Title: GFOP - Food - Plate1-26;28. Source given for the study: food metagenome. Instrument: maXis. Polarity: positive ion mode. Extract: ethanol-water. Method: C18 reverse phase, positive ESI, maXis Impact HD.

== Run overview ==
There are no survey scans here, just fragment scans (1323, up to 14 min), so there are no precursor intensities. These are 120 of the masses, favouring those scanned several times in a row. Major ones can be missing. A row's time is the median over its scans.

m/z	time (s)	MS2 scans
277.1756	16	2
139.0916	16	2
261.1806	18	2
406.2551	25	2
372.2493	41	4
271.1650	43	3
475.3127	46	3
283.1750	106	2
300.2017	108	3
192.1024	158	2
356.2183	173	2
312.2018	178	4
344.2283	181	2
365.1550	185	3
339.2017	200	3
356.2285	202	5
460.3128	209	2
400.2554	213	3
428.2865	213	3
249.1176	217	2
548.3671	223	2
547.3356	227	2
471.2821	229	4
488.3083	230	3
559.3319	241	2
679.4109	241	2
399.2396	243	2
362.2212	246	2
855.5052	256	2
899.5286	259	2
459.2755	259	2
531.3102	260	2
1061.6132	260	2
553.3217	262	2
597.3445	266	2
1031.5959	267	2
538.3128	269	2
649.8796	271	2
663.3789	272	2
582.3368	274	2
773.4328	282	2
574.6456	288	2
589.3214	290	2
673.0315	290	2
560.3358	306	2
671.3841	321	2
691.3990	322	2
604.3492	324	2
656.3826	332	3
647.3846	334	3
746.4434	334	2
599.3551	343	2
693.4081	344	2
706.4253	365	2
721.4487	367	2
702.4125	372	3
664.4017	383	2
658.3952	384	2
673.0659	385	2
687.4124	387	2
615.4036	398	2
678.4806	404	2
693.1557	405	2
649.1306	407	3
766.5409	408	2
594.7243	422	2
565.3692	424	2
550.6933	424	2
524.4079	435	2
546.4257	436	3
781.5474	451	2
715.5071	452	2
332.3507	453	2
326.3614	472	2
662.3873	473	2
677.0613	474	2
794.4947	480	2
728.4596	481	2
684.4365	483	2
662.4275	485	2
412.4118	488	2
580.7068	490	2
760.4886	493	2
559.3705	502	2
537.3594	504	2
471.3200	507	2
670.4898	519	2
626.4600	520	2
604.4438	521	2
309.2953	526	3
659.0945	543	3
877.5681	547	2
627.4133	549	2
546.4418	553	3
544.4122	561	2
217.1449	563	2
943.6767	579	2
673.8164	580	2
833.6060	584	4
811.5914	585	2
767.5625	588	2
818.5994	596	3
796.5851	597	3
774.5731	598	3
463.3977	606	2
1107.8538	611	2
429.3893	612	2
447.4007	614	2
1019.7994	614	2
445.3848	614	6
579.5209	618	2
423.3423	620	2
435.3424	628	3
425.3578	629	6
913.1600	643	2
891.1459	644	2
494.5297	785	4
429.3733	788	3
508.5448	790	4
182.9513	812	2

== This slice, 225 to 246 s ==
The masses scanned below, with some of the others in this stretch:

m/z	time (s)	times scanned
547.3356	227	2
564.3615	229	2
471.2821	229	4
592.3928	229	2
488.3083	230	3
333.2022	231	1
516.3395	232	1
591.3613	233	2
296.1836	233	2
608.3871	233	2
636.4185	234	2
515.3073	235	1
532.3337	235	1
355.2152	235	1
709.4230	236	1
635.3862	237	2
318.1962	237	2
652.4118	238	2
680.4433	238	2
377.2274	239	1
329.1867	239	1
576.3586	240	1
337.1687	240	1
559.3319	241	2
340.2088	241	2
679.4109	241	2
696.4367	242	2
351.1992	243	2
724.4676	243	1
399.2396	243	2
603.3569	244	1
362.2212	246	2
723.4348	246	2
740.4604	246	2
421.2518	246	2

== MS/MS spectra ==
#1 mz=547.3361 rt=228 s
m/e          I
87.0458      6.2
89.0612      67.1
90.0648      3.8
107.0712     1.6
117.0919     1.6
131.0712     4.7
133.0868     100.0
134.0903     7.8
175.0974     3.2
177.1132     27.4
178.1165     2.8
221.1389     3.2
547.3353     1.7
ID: Likely dodecaethylene glycol, OCCOCCOCCOCCOCCOCCOCCOCCOCCOCCOCCOCCO (C24H50O13, [M+H]+). Confidence 0.83. Class: Organooxygen compounds.
Possible structures for C24H50O13 [M+H]+ (probability):
- dodecaethylene glycol, OCCOCCOCCOCCOCCOCCOCCOCCOCCOCCOCCOCCO: 83%
- other: 17%
Assigned peaks:
- 547.3353: precursor
- 131.0712: C6H11O3+

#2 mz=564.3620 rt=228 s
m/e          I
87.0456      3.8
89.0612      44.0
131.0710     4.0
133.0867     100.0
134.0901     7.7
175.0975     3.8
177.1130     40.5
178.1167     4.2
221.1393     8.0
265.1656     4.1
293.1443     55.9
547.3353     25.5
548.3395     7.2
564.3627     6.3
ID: Comes out with scan 1, and the two masses fit one molecule, C24H50O13, as [M+H]+ there and [M+NH4]+ here. Putatively dodecaethylene glycol (C24H50O13, [M+NH4]+): OCCOCCOCCOCCOCCOCCOCCOCCOCCOCCOCCOCCO. Belongs to Organic oxygen compounds / Organooxygen compounds.
Assigned peaks:
- 564.3627: precursor
- 547.3353: C24H51O13+ (NH3 lost)
- 265.1656: C12H25O6+ (*CCOCCOCCOCCOCCOCCO)
- 221.1393: C10H21O5+ (*CCOCCOCCOCCOCCO)
- 175.0975: C8H15O4+
- 131.0710: C6H11O3+

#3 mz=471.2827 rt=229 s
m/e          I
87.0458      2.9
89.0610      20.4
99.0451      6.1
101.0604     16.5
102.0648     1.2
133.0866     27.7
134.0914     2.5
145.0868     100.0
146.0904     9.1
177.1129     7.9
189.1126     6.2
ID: Tentative composition C21H43O11+. Confidence 0.51.
Assigned peaks:
- 189.1126: C9H17O4+
- 145.0868: C7H13O3+
- 101.0604: C5H9O2+
- 99.0451: C5H7O2+
- 89.0610: C4H9O2+

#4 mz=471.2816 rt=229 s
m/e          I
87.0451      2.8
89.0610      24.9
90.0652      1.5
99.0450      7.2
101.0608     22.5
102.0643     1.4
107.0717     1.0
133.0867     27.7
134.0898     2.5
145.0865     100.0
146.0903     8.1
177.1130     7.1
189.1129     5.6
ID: Tentative composition C21H43O11+. Confidence 0.51.
Assigned peaks:
- 189.1129: C9H17O4+
- 145.0865: C7H13O3+
- 101.0608: C5H9O2+
- 99.0450: C5H7O2+
- 89.0610: C4H9O2+

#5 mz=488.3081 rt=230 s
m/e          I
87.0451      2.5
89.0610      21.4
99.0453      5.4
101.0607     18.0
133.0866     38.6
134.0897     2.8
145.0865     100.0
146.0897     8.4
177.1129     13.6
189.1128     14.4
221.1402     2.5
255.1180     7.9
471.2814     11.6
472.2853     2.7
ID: [M+NH4]+ of C21H42O11; best candidate, uncertain: CCOC(=O)CCOCCOCCOCCOCCOCCOCCOCCOCCO. Confidence 0.64.
Possible structures for C21H42O11 [M+NH4]+ (probability):
- CCOC(=O)CCOCCOCCOCCOCCOCCOCCOCCOCCO: 64%
- other: 36%
Assigned peaks:
- 471.2814: C21H43O11+ (NH3 lost)
- 189.1128: C9H17O4+
- 145.0865: C7H13O3+
- 101.0607: C5H9O2+
- 99.0453: C5H7O2+
- 89.0610: C4H9O2+

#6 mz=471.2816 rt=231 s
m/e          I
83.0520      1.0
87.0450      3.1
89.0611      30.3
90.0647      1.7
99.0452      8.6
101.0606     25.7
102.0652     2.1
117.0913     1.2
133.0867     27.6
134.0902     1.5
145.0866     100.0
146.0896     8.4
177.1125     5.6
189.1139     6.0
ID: Comes out with scan 5, and the two masses fit one molecule, C21H42O11, as [M+NH4]+ there and [M+H]+ here. That would make the ion C21H43O11+.
Assigned peaks:
- 189.1139: C9H17O4+
- 145.0866: C7H13O3+
- 101.0606: C5H9O2+
- 99.0452: C5H7O2+
- 89.0611: C4H9O2+

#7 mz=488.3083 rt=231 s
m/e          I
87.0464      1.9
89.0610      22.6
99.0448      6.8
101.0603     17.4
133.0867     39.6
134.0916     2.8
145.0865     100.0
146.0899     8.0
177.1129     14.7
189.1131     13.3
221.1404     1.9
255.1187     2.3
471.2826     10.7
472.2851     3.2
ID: [M+NH4]+ of C21H42O11; best candidate, uncertain: CCOC(=O)CCOCCOCCOCCOCCOCCOCCOCCOCCO. Confidence 0.64.
Possible structures for C21H42O11 [M+NH4]+ (probability):
- CCOC(=O)CCOCCOCCOCCOCCOCCOCCOCCOCCO: 64%
- other: 36%
Assigned peaks:
- 471.2826: C21H43O11+ (NH3 lost)
- 189.1131: C9H17O4+
- 145.0865: C7H13O3+
- 101.0603: C5H9O2+
- 99.0448: C5H7O2+
- 89.0610: C4H9O2+

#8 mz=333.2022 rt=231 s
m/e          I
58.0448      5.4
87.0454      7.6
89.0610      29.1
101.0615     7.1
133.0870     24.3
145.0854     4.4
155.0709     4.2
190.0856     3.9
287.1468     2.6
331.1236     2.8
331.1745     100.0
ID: By mass alone: 89.0610 C4H9O2+. Formula: undetermined. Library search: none.

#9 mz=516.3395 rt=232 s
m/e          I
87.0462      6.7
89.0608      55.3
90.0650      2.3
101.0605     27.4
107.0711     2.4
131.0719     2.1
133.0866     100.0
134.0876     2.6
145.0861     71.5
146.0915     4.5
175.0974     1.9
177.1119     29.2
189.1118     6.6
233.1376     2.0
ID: Tentative composition C23H50NO11+. Confidence 0.51.
Assigned peaks:
- 189.1118: C9H17O4+
- 145.0861: C7H13O3+
- 101.0605: C5H9O2+
- 89.0608: C4H9O2+

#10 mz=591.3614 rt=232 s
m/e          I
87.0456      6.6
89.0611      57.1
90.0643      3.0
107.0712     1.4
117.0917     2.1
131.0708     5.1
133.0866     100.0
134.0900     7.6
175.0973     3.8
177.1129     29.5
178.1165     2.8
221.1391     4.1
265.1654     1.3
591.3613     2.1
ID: C26H54O14, seen as [M+H]+. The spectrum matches HO-PEG13-OH, OCCOCCOCCOCCOCCOCCOCCOCCOCCOCCOCCOCCOCCO (MSI level 2).
Assigned peaks:
- 591.3613: precursor
- 265.1654: C12H25O6+ (*CCOCCOCCOCCOCCOCCO)
- 221.1391: C10H21O5+ (*CCOCCOCCOCCOCCO)
- 175.0973: C8H15O4+
- 131.0708: C6H11O3+
- 117.0917: C6H13O2+
- 89.0611: C4H9O2+ (*CCOCCO)

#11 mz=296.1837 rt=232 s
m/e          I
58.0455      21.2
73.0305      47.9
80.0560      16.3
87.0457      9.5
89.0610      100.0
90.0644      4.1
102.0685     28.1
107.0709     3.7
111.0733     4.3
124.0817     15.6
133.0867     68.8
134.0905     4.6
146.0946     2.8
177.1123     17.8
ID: By mass alone: 89.0610 C4H9O2+. Formula: undetermined. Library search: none.

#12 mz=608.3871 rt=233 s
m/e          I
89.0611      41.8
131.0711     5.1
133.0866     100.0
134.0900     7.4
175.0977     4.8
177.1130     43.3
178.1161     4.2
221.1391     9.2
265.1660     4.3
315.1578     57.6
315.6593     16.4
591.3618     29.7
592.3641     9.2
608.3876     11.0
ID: Comes out with scan 10, and the two masses fit one molecule, C26H54O14, as [M+H]+ there and [M+NH4]+ here. Likely HO-PEG13-OH, OCCOCCOCCOCCOCCOCCOCCOCCOCCOCCOCCOCCOCCO (C26H54O14, [M+NH4]+). Confidence 0.73. Class: Organooxygen compounds.
Possible structures for C26H54O14 [M+NH4]+ (probability):
- HO-PEG13-OH, OCCOCCOCCOCCOCCOCCOCCOCCOCCOCCOCCOCCOCCO: 73%
- other: 27%
Assigned peaks:
- 608.3876: precursor
- 591.3618: C26H55O14+ (NH3 lost)
- 265.1660: C12H25O6+ (*CCOCCOCCOCCOCCOCCO)
- 221.1391: C10H21O5+ (*CCOCCOCCOCCOCCO)
- 175.0977: C8H15O4+
- 131.0711: C6H11O3+

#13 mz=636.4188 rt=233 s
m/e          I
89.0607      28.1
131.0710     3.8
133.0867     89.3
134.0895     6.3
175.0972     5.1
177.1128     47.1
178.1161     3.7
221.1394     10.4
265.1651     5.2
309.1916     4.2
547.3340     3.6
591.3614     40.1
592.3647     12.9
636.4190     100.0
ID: Ion C28H62NO14+, likely [M+NH4]+ of C28H58O14; structure open. Confidence 0.75.
Possible structures for C28H58O14 [M+NH4]+ (probability):
- CCOCCOCCOCCOCCOCCOCCOCCOCCOCCOCCOCCOCCOCCO: 44%
- other: 56%
Assigned peaks:
- 636.4190: precursor
- 591.3614: C26H55O14+ (C2H7N lost)
- 547.3340: C24H51O13+ (C4H11NO lost)
- 309.1916: C14H29O7+
- 265.1651: C12H25O6+
- 221.1394: C10H21O5+
- 175.0972: C8H15O4+
- 131.0710: C6H11O3+
- 89.0607: C4H9O2+

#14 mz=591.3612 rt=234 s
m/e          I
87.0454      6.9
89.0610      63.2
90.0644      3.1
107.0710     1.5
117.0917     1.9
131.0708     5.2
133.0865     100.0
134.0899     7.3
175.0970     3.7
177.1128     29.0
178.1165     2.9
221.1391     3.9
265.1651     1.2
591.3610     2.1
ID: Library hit: HO-PEG13-OH; C26H54O14; [M+H]+; C(CO)OCCOCCOCCOCCOCCOCCOCCOCCOCCOCCOCCOCCO.
Assigned peaks:
- 591.3610: precursor
- 265.1651: C12H25O6+ (*CCOCCOCCOCCOCCOCCO)
- 221.1391: C10H21O5+ (*CCOCCOCCOCCOCCO)
- 175.0970: C8H15O4+
- 131.0708: C6H11O3+
- 117.0917: C6H13O2+
- 89.0610: C4H9O2+ (*CCOCCO)
- 87.0454: C4H7O2+

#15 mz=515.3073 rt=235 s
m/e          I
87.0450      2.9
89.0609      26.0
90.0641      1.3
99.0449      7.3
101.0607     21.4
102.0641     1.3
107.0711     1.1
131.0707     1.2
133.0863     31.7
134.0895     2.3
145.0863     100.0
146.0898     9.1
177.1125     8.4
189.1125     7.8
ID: Ion formula C23H47O12+; adduct and structure open. Confidence 0.93. Class: Carboxylic acids and derivatives.
Assigned peaks:
- 189.1125: C9H17O4+
- 145.0863: C7H13O3+
- 101.0607: C5H9O2+
- 99.0449: C5H7O2+
- 89.0609: C4H9O2+

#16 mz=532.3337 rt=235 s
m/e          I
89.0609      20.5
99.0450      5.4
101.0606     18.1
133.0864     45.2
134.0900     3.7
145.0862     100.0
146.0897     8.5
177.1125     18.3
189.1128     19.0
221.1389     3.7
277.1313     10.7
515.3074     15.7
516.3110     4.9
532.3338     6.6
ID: [M+NH4]+ of C23H46O12; best candidate, uncertain: CCOC(=O)CCOCCOCCOCCOCCOCCOCCOCCOCCOCCO. Confidence 0.62. Class: Carboxylic acids and derivatives.
Possible structures for C23H46O12 [M+NH4]+ (probability):
- CCOC(=O)CCOCCOCCOCCOCCOCCOCCOCCOCCOCCO: 62%
- OCCOCCOCCOCCOCCOCCOCCOCCOCCOCCOCC1CO1: 6%
- other: 32%
Assigned peaks:
- 532.3338: precursor
- 515.3074: C23H47O12+ (NH3 lost)
- 277.1313: C15H19NO4+•
- 189.1128: C9H17O4+
- 145.0862: C7H13O3+
- 101.0606: C5H9O2+
- 99.0450: C5H7O2+
- 89.0609: C4H9O2+

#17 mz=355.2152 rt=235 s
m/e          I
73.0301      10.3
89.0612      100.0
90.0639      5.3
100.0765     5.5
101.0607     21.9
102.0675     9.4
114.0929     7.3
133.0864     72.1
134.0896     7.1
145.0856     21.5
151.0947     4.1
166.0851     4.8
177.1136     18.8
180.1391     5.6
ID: By mass alone: 101.0607 C5H9O2+, 100.0765 C5H10NO+. Formula: undetermined. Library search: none.

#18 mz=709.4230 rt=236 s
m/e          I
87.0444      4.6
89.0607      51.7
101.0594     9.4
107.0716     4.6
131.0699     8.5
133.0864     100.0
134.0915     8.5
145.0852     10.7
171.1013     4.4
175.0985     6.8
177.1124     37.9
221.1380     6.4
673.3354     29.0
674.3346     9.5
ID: Ion C31H65O17+, likely [M+H]+ of C31H64O17; structure open. Confidence 0.78.
Assigned peaks:
- 221.1380: C10H21O5+
- 171.1013: C9H15O3+
- 131.0699: C6H11O3+
- 107.0716: C4H11O3+
- 101.0594: C5H9O2+
- 89.0607: C4H9O2+
- 87.0444: C4H7O2+

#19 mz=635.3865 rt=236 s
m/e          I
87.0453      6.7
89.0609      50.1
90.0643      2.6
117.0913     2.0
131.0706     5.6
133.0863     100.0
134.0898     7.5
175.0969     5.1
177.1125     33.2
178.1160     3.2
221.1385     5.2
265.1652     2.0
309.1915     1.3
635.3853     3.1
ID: Likely HO-PEG14-OH, OCCOCCOCCOCCOCCOCCOCCOCCOCCOCCOCCOCCOCCOCCO (C28H58O15, [M+H]+). Confidence 0.81. Class: Organooxygen compounds.
Possible structures for C28H58O15 [M+H]+ (probability):
- HO-PEG14-OH, OCCOCCOCCOCCOCCOCCOCCOCCOCCOCCOCCOCCOCCOCCO: 81%
- other: 19%
Assigned peaks:
- 635.3853: precursor
- 221.1385: C10H21O5+ (*CCOCCOCCOCCOCCO)
- 175.0969: C8H15O4+
- 131.0706: C6H11O3+
- 89.0609: C4H9O2+ (*CCOCCO)
- 87.0453: C4H7O2+

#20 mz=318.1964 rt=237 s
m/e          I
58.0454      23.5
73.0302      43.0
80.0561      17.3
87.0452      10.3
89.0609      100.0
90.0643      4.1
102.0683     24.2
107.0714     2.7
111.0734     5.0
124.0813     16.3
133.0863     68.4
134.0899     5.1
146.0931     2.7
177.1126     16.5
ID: By mass alone: 89.0609 C4H9O2+, 87.0452 C4H7O2+. Formula: undetermined. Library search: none.

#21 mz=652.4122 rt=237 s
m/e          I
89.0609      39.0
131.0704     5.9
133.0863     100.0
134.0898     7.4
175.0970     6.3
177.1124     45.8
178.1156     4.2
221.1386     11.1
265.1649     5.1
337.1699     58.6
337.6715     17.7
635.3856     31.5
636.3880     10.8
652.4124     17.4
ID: Comes out with scan 19, and the two masses fit one molecule, C28H58O15, as [M+H]+ there and [M+NH4]+ here. So this ion is probably C28H62NO15+.
Assigned peaks:
- 652.4124: precursor
- 635.3856: C28H59O15+ (NH3 lost)
- 337.1699: C21H23NO3+•
- 265.1649: C12H25O6+
- 221.1386: C10H21O5+
- 175.0970: C8H15O4+
- 131.0704: C6H11O3+
- 89.0609: C4H9O2+

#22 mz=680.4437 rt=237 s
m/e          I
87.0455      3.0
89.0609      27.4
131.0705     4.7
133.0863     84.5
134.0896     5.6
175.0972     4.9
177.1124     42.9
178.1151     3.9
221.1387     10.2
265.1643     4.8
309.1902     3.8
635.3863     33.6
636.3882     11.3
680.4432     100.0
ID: Tentatively OCCOCCOCCOCCOCCOCCOCCCCOCCOCCOCCOCCOCCOCCOCCO or a related isomer (C30H62O15, [M+NH4]+). Confidence 0.51. Class: Organooxygen compounds.
Assigned peaks:
- 680.4432: precursor
- 635.3863: C28H59O15+ (C2H7N lost)
- 309.1902: C14H29O7+
- 265.1643: C12H25O6+
- 221.1387: C10H21O5+
- 175.0972: C8H15O4+
- 131.0705: C6H11O3+
- 89.0609: C4H9O2+

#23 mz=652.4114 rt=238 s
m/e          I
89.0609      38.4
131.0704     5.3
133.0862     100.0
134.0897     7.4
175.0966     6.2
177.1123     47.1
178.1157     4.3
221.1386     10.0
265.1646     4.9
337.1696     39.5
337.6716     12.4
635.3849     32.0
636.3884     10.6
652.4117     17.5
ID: Elutes with scan 19, and the two masses fit one molecule, C28H58O15, as [M+H]+ there and [M+NH4]+ here. So this ion is probably C28H62NO15+.
Assigned peaks:
- 652.4117: precursor
- 635.3849: C28H59O15+ (NH3 lost)
- 337.1696: C21H23NO3+•
- 265.1646: C12H25O6+
- 221.1386: C10H21O5+
- 175.0966: C8H15O4+
- 131.0704: C6H11O3+
- 89.0609: C4H9O2+

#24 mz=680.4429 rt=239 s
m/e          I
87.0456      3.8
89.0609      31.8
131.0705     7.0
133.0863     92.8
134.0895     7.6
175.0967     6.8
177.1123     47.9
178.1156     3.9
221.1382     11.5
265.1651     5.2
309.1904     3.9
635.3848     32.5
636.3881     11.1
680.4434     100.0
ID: Tentatively OCCOCCOCCOCCOCCOCCOCCCCOCCOCCOCCOCCOCCOCCOCCO or a related isomer (C30H62O15, [M+NH4]+). Confidence 0.51. Class: Organooxygen compounds.
Assigned peaks:
- 680.4434: precursor
- 635.3848: C28H59O15+ (C2H7N lost)
- 309.1904: C14H29O7+
- 265.1651: C12H25O6+
- 221.1382: C10H21O5+
- 175.0967: C8H15O4+
- 131.0705: C6H11O3+
- 89.0609: C4H9O2+

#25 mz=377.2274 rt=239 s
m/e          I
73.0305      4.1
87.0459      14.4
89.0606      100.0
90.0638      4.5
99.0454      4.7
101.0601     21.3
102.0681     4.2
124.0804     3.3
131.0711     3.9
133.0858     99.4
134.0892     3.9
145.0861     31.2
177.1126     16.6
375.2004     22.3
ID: By mass alone: 89.0606 C4H9O2+. Candidate ion formulas, none certain: C17H33N2O7+ 0.18. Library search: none.

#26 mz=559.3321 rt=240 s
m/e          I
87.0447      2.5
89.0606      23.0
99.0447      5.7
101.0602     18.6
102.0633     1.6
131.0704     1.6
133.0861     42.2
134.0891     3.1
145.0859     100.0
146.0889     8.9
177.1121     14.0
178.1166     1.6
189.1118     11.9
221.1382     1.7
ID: [M+H]+ of C25H50O13; best candidate, uncertain: CCOC(=O)CCOCCOCCOCCOCCOCCOCCOCCOCCOCCOCCO. Confidence 0.54.
Possible structures for C25H50O13 [M+H]+ (probability):
- CCOC(=O)CCOCCOCCOCCOCCOCCOCCOCCOCCOCCOCCO: 54%
- OCCOCCOCCOCCOCCOCCOCCOCCOCCOCCOCCOCC1CO1: 3%
- other: 43%
Assigned peaks:
- 189.1118: C9H17O4+
- 145.0859: C7H13O3+
- 101.0602: C5H9O2+
- 99.0447: C5H7O2+
- 89.0606: C4H9O2+

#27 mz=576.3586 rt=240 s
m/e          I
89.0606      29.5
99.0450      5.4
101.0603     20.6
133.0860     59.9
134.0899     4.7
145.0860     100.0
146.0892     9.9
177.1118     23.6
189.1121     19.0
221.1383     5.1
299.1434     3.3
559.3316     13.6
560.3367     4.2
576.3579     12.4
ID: Comes out with scan 26, and the two masses fit one molecule, C25H50O13, as [M+H]+ there and [M+NH4]+ here. That would make the ion C25H54NO13+.
Assigned peaks:
- 576.3579: precursor
- 559.3316: C25H51O13+ (NH3 lost)
- 221.1383: C10H21O5+
- 189.1121: C9H17O4+
- 145.0860: C7H13O3+
- 89.0606: C4H9O2+

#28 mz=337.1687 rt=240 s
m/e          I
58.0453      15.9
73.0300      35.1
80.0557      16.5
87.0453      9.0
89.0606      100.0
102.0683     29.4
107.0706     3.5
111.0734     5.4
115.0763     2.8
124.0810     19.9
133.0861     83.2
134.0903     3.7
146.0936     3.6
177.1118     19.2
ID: By mass alone: 89.0606 C4H9O2+, 87.0453 C4H7O2+. Formula: undetermined. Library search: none.

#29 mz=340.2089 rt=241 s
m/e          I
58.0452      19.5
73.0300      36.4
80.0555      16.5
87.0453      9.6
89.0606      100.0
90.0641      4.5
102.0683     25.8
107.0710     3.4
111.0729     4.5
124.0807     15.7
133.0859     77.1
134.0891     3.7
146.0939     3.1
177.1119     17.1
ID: By mass alone: 89.0606 C4H9O2+, 87.0453 C4H7O2+. Formula: undetermined. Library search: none.

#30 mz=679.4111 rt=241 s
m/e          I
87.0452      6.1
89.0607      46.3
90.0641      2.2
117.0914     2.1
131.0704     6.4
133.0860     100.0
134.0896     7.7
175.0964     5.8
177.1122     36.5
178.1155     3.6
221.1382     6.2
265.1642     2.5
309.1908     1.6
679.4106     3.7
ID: [M+H]+ of C30H62O16; best candidate, uncertain: HO-PEG15-OH, OCCOCCOCCOCCOCCOCCOCCOCCOCCOCCOCCOCCOCCOCCOCCO. Confidence 0.69. Class: Organooxygen compounds.
Possible structures for C30H62O16 [M+H]+ (probability):
- HO-PEG15-OH, OCCOCCOCCOCCOCCOCCOCCOCCOCCOCCOCCOCCOCCOCCOCCO: 69%
- other: 31%
Assigned peaks:
- 679.4106: precursor
- 221.1382: C10H21O5+
- 175.0964: C8H15O4+
- 131.0704: C6H11O3+
- 89.0607: C4H9O2+
- 87.0452: C4H7O2+

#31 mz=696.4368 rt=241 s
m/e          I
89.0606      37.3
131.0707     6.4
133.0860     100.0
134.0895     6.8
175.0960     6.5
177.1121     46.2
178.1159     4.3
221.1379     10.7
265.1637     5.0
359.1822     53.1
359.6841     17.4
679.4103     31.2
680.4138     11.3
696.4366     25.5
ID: Comes out with scan 30, and the two masses fit one molecule, C30H62O16, as [M+H]+ there and [M+NH4]+ here. Likely HO-PEG15-OH, OCCOCCOCCOCCOCCOCCOCCOCCOCCOCCOCCOCCOCCOCCOCCO (C30H62O16, [M+NH4]+). Confidence 0.74. Class: Organooxygen compounds.
Possible structures for C30H62O16 [M+NH4]+ (probability):
- HO-PEG15-OH, OCCOCCOCCOCCOCCOCCOCCOCCOCCOCCOCCOCCOCCOCCOCCO: 74%
- other: 26%
Assigned peaks:
- 696.4366: precursor
- 679.4103: C30H63O16+ (NH3 lost)
- 265.1637: C12H25O6+ (*CCOCCOCCOCCOCCOCCO)
- 221.1379: C10H21O5+ (*CCOCCOCCOCCOCCO)
- 175.0960: C8H15O4+
- 131.0707: C6H11O3+
- 89.0606: C4H9O2+ (*CCOCCO)

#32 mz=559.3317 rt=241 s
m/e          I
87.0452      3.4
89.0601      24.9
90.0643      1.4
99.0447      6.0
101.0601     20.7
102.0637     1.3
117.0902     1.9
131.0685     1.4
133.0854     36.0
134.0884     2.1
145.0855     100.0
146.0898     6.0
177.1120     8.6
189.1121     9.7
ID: [M+H]+ of C25H50O13; best candidate, uncertain: CCOC(=O)CCOCCOCCOCCOCCOCCOCCOCCOCCOCCOCCO. Confidence 0.54.
Possible structures for C25H50O13 [M+H]+ (probability):
- CCOC(=O)CCOCCOCCOCCOCCOCCOCCOCCOCCOCCOCCO: 54%
- OCCOCCOCCOCCOCCOCCOCCOCCOCCOCCOCCOCC1CO1: 3%
- other: 43%
Assigned peaks:
- 189.1121: C9H17O4+
- 145.0855: C7H13O3+
- 101.0601: C5H9O2+
- 99.0447: C5H7O2+
- 89.0601: C4H9O2+

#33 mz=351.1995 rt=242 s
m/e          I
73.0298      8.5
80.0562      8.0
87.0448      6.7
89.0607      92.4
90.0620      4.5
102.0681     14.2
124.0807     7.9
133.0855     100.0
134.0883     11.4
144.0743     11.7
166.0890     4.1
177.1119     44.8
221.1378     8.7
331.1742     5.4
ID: By mass alone: 89.0607 C4H9O2+, 87.0448 C4H7O2+. Candidate ion formulas, none certain: C16H31O8+ 0.15. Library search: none.

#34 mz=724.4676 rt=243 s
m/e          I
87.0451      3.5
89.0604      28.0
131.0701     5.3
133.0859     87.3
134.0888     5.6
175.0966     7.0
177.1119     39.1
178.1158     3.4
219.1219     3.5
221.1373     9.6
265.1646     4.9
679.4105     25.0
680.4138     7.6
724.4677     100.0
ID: Tentative composition C32H70NO16+. Confidence 0.59.
Possible structures for C32H66O16 [M+NH4]+ (probability):
- OCCOCCOCCOCCOCCOCCOCCOCCCCOCCOCCOCCOCCOCCOCCOCCO (in silico): 11%
- CCOCCOCCOCCOCCOCCOCCOCCOCCOCCOCCOCCOCCOCCOCCOCCO: 4%
- other: 85%
Assigned peaks:
- 724.4677: precursor
- 679.4105: C30H63O16+ (C2H7N lost)
- 265.1646: C12H25O6+
- 219.1219: C10H19O5+
- 175.0966: C8H15O4+
- 131.0701: C6H11O3+
- 89.0604: C4H9O2+
- 87.0451: C4H7O2+

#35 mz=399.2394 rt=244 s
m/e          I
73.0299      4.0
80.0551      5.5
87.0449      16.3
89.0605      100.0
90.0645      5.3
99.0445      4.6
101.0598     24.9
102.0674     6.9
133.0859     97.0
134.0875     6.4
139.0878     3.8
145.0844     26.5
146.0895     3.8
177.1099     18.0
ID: By mass alone: 89.0605 C4H9O2+, 87.0449 C4H7O2+. Formula: undetermined. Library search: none.

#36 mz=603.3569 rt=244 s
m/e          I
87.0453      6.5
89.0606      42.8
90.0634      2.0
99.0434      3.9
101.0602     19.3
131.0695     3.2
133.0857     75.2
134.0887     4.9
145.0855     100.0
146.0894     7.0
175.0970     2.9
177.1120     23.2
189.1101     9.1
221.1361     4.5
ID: Ion C27H55O14+; neutral C27H54O14, RDBE 1; structure open.
Assigned peaks:
- 145.0855: C7H13O3+
- 101.0602: C5H9O2+
- 89.0606: C4H9O2+
- 87.0453: C4H7O2+

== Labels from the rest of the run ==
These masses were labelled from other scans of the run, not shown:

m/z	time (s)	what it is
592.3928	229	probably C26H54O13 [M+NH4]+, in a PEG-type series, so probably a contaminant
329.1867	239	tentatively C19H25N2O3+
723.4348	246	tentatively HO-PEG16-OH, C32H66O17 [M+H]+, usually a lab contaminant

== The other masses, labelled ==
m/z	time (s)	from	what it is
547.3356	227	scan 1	likely dodecaethylene glycol, C24H50O13 [M+H]+, usually a lab contaminant
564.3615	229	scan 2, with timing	probably [M+NH4]+ of the molecule that gives 547.3356 (likely dodecaethylene glycol), usually a lab contaminant
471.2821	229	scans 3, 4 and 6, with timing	probably [M+H]+ of the molecule that gives 488.3083 (tentatively CCOC(=O)CCOCCOCCOCCOCCOCCOCCOCCOCCO), usually a lab contaminant
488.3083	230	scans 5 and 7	tentatively CCOC(=O)CCOCCOCCOCCOCCOCCOCCOCCOCCO, C21H42O11 [M+NH4]+, usually a lab contaminant
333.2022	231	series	probably a PEG-type polymer or detergent, in a series with steps of C2H4O
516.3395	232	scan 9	tentatively C23H50NO11+
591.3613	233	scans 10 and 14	putatively HO-PEG13-OH, C26H54O14 [M+H]+, usually a lab contaminant
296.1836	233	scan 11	unknown
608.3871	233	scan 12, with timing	probably [M+NH4]+ of the molecule that gives 591.3613 (putatively HO-PEG13-OH), usually a lab contaminant
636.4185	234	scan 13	probably C28H58O14 [M+NH4]+, in a PEG-type series, so probably a contaminant
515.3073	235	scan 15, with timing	probably [M+H]+ of the molecule that gives 532.3337 (tentatively CCOC(=O)CCOCCOCCOCCOCCOCCOCCOCCOCCOCCO), usually a lab contaminant
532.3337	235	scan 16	tentatively CCOC(=O)CCOCCOCCOCCOCCOCCOCCOCCOCCOCCO, C23H46O12 [M+NH4]+, usually a lab contaminant
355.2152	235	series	probably a PEG-type polymer or detergent, in a series with steps of C2H4O
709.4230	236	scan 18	probably C31H64O17 [M+H]+
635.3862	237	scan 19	likely HO-PEG14-OH, C28H58O15 [M+H]+, usually a lab contaminant
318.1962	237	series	probably a PEG-type polymer or detergent, in a series with steps of C2H4O
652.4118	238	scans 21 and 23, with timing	probably [M+NH4]+ of the molecule that gives 635.3862 (likely HO-PEG14-OH), usually a lab contaminant
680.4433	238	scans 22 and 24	tentatively OCCOCCOCCOCCOCCOCCOCCCCOCCOCCOCCOCCOCCOCCOCCO or an isomer, C30H62O15 [M+NH4]+, usually a lab contaminant
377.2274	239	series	probably a PEG-type polymer or detergent, in a series with steps of C2H4O
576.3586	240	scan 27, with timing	probably [M+NH4]+ of the molecule that gives 559.3319 (tentatively CCOC(=O)CCOCCOCCOCCOCCOCCOCCOCCOCCOCCOCCO), usually a lab contaminant
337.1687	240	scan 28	unknown
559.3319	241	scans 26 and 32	tentatively CCOC(=O)CCOCCOCCOCCOCCOCCOCCOCCOCCOCCOCCO, C25H50O13 [M+H]+, usually a lab contaminant
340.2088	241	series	probably a PEG-type polymer or detergent, in a series with steps of C2H4O
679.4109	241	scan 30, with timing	probably [M+H]+ of the molecule that gives 696.4367 (likely HO-PEG15-OH), usually a lab contaminant
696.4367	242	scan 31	likely HO-PEG15-OH, C30H62O16 [M+NH4]+, usually a lab contaminant
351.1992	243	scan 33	unknown
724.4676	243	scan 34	tentatively C32H70NO16+, in a PEG-type series, so probably a contaminant
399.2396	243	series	probably a PEG-type polymer or detergent, in a series with steps of C2H4O
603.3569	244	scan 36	C27H55O14+, in a PEG-type series, so probably a contaminant
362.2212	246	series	probably a PEG-type polymer or detergent, in a series with steps of C2H4O
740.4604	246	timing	probably [M+NH4]+ of the molecule that gives 723.4348 (tentatively HO-PEG16-OH), usually a lab contaminant
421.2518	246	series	probably a PEG-type polymer or detergent, in a series with steps of C2H4O

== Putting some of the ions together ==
- At 227 s, 2 masses probably come from one molecule, likely dodecaethylene glycol (C24H50O13), usually a lab contaminant: 547.3356 [M+H]+ and 564.3615 [M+NH4]+.
- At 230 s, 2 masses probably come from one molecule, tentatively CCOC(=O)CCOCCOCCOCCOCCOCCOCCOCCOCCO (C21H42O11), usually a lab contaminant: 488.3083 [M+NH4]+ and 471.2821 [M+H]+.
- At 233 s, 2 masses probably come from one molecule, putatively HO-PEG13-OH (C26H54O14), usually a lab contaminant: 591.3613 [M+H]+ and 608.3871 [M+NH4]+.
- At 235 s, 2 masses probably come from one molecule, tentatively CCOC(=O)CCOCCOCCOCCOCCOCCOCCOCCOCCOCCO (C23H46O12), usually a lab contaminant: 532.3337 [M+NH4]+ and 515.3073 [M+H]+.
- At 237 s, 2 masses probably come from one molecule, likely HO-PEG14-OH (C28H58O15), usually a lab contaminant: 635.3862 [M+H]+ and 652.4118 [M+NH4]+.
- At 241 s, 2 masses probably come from one molecule, tentatively CCOC(=O)CCOCCOCCOCCOCCOCCOCCOCCOCCOCCOCCO (C25H50O13), usually a lab contaminant: 559.3319 [M+H]+ and 576.3586 [M+NH4]+.
- At 242 s, 2 masses probably come from one molecule, likely HO-PEG15-OH (C30H62O16), usually a lab contaminant: 696.4367 [M+NH4]+ and 679.4109 [M+H]+.
- At 246 s, 2 masses probably come from one molecule, tentatively HO-PEG16-OH (C32H66O17), usually a lab contaminant: 723.4348 [M+H]+ and 740.4604 [M+NH4]+.